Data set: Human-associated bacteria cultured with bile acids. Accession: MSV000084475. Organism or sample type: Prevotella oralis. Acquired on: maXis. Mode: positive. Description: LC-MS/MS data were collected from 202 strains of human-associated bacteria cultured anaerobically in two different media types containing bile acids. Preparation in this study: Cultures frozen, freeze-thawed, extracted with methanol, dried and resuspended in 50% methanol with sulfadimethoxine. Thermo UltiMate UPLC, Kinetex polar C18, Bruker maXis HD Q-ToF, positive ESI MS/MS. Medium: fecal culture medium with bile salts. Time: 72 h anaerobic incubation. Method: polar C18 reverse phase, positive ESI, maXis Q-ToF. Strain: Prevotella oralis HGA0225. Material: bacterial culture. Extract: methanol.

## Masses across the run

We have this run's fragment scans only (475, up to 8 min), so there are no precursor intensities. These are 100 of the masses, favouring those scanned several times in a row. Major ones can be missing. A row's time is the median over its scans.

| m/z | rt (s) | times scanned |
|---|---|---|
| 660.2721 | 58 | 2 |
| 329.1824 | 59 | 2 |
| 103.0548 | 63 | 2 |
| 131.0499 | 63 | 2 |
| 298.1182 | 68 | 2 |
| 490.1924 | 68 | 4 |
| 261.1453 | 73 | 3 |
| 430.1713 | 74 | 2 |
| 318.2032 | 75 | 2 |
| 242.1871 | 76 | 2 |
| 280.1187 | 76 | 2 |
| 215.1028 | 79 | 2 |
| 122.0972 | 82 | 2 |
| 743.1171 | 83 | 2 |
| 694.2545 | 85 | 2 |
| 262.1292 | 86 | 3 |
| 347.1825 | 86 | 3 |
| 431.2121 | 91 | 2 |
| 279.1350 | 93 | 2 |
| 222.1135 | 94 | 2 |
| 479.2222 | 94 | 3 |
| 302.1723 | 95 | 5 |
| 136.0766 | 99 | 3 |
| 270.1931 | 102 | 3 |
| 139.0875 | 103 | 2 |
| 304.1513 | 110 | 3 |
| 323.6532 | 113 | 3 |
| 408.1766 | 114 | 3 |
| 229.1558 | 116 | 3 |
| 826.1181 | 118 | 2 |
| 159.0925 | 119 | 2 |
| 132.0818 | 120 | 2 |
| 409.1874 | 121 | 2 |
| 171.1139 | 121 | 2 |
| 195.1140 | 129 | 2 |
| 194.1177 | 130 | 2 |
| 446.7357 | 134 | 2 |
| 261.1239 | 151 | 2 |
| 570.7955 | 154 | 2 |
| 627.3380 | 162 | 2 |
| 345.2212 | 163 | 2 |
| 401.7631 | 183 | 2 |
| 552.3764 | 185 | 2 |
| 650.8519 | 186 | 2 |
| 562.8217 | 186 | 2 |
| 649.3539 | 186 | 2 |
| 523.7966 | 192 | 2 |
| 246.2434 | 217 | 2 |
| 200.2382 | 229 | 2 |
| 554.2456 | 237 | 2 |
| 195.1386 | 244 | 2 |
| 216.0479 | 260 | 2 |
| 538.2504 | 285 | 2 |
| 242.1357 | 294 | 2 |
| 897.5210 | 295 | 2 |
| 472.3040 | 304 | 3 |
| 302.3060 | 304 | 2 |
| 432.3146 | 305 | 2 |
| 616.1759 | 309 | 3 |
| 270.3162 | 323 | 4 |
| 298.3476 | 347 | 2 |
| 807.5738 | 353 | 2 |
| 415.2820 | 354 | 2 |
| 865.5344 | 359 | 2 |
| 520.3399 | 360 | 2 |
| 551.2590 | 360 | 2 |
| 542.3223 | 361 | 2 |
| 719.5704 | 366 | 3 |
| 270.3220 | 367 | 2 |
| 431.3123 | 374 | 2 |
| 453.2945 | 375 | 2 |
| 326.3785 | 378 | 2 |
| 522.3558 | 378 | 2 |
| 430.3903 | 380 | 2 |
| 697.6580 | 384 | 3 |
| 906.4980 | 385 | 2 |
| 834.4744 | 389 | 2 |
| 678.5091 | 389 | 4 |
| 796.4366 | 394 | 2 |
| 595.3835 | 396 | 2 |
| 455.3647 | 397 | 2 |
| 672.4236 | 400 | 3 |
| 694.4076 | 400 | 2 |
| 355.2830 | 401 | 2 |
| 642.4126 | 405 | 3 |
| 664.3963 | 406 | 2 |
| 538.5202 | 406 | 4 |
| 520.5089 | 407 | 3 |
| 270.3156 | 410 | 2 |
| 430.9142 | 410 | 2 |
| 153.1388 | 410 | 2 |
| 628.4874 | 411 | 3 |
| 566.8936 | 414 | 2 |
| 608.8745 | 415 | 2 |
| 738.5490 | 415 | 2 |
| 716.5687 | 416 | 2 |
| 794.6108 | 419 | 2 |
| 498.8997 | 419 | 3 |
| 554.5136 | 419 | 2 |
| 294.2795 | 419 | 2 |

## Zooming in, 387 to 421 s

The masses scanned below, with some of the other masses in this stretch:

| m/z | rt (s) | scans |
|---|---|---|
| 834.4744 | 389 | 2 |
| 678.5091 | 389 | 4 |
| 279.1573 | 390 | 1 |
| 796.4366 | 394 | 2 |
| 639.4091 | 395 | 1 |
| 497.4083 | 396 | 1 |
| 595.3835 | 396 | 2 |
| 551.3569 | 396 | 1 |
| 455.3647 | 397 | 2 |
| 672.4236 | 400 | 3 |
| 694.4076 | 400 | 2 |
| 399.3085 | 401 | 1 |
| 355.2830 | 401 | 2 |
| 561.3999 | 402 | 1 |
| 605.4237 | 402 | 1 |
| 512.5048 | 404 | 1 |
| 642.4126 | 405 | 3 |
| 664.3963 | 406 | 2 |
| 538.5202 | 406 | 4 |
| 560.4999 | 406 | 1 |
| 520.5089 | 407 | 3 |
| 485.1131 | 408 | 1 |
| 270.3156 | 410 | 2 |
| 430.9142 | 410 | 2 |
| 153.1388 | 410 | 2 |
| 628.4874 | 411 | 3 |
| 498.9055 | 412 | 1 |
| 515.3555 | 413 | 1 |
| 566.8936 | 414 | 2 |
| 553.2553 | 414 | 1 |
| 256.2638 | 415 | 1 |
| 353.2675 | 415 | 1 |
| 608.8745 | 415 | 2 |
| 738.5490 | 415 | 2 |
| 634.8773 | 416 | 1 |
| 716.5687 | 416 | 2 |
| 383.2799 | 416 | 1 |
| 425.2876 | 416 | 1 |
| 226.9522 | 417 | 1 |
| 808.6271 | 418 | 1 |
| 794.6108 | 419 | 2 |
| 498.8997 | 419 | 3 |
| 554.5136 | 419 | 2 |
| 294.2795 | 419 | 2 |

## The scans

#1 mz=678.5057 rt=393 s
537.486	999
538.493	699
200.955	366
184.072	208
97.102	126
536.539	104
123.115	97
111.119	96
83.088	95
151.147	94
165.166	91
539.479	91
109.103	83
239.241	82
Ion formula C36H73NO8P+; adduct and structure open. Class: Glycerophospholipids.
Peak assignments: 97.102 C7H13+; 109.103 C8H13+; 111.119 C8H15+; 151.147 C11H19+; 165.166 C12H21+

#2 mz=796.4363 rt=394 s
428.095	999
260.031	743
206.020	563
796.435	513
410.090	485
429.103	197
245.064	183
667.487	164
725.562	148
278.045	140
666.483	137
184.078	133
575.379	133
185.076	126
Not annotated.

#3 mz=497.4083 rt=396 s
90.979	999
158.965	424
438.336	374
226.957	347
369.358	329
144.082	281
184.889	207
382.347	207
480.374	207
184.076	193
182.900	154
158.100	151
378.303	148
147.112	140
Losses from the precursor: C3H9N to 438.336. By mass alone: 144.082 C10H10N+.

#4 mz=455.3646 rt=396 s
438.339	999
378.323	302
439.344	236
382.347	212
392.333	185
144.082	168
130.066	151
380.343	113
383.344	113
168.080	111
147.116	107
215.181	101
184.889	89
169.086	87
Tentative composition C29H47N2O2+.
Chance of each structure for C29H46N2O2 [M+H]+: [(Z)-octadec-9-enyl] 2-amino-3-(1H-indol-3-yl)propanoate, CCCCCCCCC=CCCCCCCCCOC(=O)C(N)Cc1c[nH]c2ccccc12: 15%; something else: 85%
Peak assignments: 130.066 C9H8N+; 144.082 C10H10N+; 147.116 C11H15+; 215.181 C16H23+; 382.347 C27H44N+ loss of C2H3NO2; 383.344 C26H43N2+ loss of C3H4O2; 392.333 C28H42N+ loss of CH5NO2; 438.339 C29H44NO2+ loss of NH3

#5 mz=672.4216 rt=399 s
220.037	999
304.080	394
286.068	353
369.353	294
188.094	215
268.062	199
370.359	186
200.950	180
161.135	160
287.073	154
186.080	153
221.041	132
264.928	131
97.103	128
By mass alone: 97.103 C7H13+.

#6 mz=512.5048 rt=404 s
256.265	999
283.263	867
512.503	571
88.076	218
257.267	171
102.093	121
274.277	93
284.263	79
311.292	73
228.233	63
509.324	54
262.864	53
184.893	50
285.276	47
Ion formula C32H66NO3+; adduct and structure open.
Peak assignments: 88.076 C4H10NO+; 102.093 C5H12NO+; 228.233 C14H30NO+; 256.265 C16H34NO+; 274.277 C16H36NO2+; 283.263 C18H35O2+; 512.503 precursor

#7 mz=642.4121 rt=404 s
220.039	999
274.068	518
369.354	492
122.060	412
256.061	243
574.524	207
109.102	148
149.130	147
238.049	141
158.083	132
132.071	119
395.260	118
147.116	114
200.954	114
By mass alone: 109.102 C8H13+.

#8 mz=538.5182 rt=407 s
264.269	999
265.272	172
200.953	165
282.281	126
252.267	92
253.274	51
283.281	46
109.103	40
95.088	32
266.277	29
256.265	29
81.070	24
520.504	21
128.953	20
[M+H]+ of Cer 18:1;O2/16:0, C34H67NO3 (rule-based lipid annotation).
Peak assignments: 109.103 C8H13+; 264.269 C18H34N+; 282.281 C18H36NO+

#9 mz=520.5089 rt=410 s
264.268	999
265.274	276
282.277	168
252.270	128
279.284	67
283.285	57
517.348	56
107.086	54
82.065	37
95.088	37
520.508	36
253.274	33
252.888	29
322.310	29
Elutes with scan 8, and together they fit one molecule, C34H67NO3, as [M+H]+ there and [M+H-H2O]+ here. [M+H-H2O]+ of Cer 18:1;O2/16:0, C34H67NO3 (rule-based lipid annotation). Double-bond positions are not determined.
Peak assignments: 107.086 C8H11+; 252.270 C17H34N+; 264.268 C18H34N+; 520.508 precursor

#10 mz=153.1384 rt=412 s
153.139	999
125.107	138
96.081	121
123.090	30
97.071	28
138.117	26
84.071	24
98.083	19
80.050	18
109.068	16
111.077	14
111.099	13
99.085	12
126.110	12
Ion formula C9H17N2+; adduct and structure open.
Peak assignments: 80.050 C5H6N+ loss of C4H11N; 96.081 C6H10N+ loss of C3H7N; 125.107 C7H13N2+ loss of C2H4; 153.139 precursor

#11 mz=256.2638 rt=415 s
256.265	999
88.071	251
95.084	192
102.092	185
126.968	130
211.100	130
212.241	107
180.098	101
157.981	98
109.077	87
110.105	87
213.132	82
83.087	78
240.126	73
Ion formula C16H34NO+; adduct and structure open. This scan alone may not settle the call.

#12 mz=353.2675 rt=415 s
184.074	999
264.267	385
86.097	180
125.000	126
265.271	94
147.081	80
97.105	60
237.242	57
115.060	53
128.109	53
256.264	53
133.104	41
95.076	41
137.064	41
By mass alone: 128.109 C7H14NO+, 86.097 C5H12N+.

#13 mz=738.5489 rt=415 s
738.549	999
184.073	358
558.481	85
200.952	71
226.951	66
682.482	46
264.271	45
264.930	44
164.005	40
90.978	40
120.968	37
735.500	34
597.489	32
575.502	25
Probably PC O-34:5, C42H76NO7P, as [M+H]+. This scan alone may not settle the call.
Peak assignments: 120.968 C2H2O4P+; 184.073 C5H15NO4P+; 264.271 C18H34N+; 682.482 C38H69NO7P+ loss of C4H8; 738.549 precursor

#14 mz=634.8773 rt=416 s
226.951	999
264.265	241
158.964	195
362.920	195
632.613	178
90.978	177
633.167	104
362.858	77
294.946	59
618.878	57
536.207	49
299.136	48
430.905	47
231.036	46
Likely salt cluster ion. This scan alone may not settle the call.

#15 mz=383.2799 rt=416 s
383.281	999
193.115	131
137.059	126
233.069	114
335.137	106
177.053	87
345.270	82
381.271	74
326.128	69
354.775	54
Tentative composition C22H39O5+. This scan alone may not settle the call.

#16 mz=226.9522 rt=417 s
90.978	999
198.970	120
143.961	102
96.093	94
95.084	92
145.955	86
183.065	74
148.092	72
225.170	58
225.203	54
Likely salt cluster ion. This scan alone may not settle the call.

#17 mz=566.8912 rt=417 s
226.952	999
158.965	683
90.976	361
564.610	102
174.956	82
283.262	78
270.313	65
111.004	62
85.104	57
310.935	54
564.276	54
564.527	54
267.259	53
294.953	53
Likely salt cluster ion. This scan alone may not settle the call.

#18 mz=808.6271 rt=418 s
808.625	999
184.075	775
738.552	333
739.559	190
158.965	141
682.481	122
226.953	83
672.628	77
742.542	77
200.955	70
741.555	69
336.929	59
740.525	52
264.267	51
Level 4: C47H87NO7P+.
Peak assignments: 264.267 C18H34N+; 682.481 C38H69NO7P+ loss of C9H18; 738.552 C42H77NO7P+ loss of C5H10; 808.625 precursor

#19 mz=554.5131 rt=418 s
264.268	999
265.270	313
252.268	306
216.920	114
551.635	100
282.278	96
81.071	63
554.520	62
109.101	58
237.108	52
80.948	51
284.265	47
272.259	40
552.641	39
Tentatively the lipid Cer 34:1;O3 (C34H67NO4, [M+H]+).
Peak assignments: 81.071 C6H9+; 109.101 C8H13+; 252.268 C17H34N+; 264.268 C18H34N+; 554.520 precursor

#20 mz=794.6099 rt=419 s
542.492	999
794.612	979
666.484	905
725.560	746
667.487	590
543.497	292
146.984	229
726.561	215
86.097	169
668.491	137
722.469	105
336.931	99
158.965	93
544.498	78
Tentative composition C46H85NO7P+. This scan alone may not settle the call.

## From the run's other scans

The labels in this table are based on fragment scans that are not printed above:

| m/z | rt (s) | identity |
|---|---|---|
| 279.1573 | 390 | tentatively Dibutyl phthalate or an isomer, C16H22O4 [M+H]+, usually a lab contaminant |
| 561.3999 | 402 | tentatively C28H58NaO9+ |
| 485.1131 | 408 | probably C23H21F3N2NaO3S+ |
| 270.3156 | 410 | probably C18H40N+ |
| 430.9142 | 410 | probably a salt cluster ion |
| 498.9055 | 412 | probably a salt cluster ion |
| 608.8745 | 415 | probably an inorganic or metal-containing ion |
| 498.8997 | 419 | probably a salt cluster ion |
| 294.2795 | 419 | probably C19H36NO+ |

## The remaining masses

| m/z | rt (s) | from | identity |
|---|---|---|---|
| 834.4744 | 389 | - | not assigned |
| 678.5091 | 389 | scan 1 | C36H73NO8P+ |
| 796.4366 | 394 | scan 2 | not assigned |
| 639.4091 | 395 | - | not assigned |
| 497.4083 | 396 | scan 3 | not assigned |
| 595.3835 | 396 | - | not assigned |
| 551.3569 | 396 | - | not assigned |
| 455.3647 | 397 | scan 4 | tentatively C29H47N2O2+ |
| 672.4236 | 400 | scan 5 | not assigned |
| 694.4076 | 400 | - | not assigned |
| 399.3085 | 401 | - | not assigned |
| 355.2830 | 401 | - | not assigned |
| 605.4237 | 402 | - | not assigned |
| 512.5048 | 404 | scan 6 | C32H66NO3+ |
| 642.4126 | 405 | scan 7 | not assigned |
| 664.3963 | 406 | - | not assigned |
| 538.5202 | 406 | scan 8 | Cer 18:1;O2/16:0, C34H67NO3 [M+H]+ |
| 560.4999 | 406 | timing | probably [M+Na]+ of the molecule that gives 538.5202 (Cer 18:1;O2/16:0) |
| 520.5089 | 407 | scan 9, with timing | probably [M+H-H2O]+ of the molecule that gives 538.5202 (Cer 18:1;O2/16:0) |
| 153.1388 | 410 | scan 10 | C9H17N2+ |
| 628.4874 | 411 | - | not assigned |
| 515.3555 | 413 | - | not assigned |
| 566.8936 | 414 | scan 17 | probably a salt cluster ion |
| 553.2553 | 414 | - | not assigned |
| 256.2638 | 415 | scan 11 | probably C16H34NO+ |
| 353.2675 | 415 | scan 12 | not assigned |
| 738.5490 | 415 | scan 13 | likely PC O-34:5, C42H76NO7P [M+H]+ |
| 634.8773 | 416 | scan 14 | probably a salt cluster ion |
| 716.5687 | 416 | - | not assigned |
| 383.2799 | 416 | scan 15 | tentatively C22H39O5+ |
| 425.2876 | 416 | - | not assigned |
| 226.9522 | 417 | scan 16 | probably a salt cluster ion |
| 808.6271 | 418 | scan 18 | C47H87NO7P+ |
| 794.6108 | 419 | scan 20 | tentatively C46H85NO7P+ |
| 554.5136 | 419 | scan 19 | tentatively Cer 34:1;O3, C34H67NO4 [M+H]+ |

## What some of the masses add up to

- At 406 s, 3 masses probably come from one molecule, Cer 18:1;O2/16:0 (C34H67NO3): 538.5202 [M+H]+, 560.4999 [M+Na]+ and 520.5089 [M+H-H2O]+.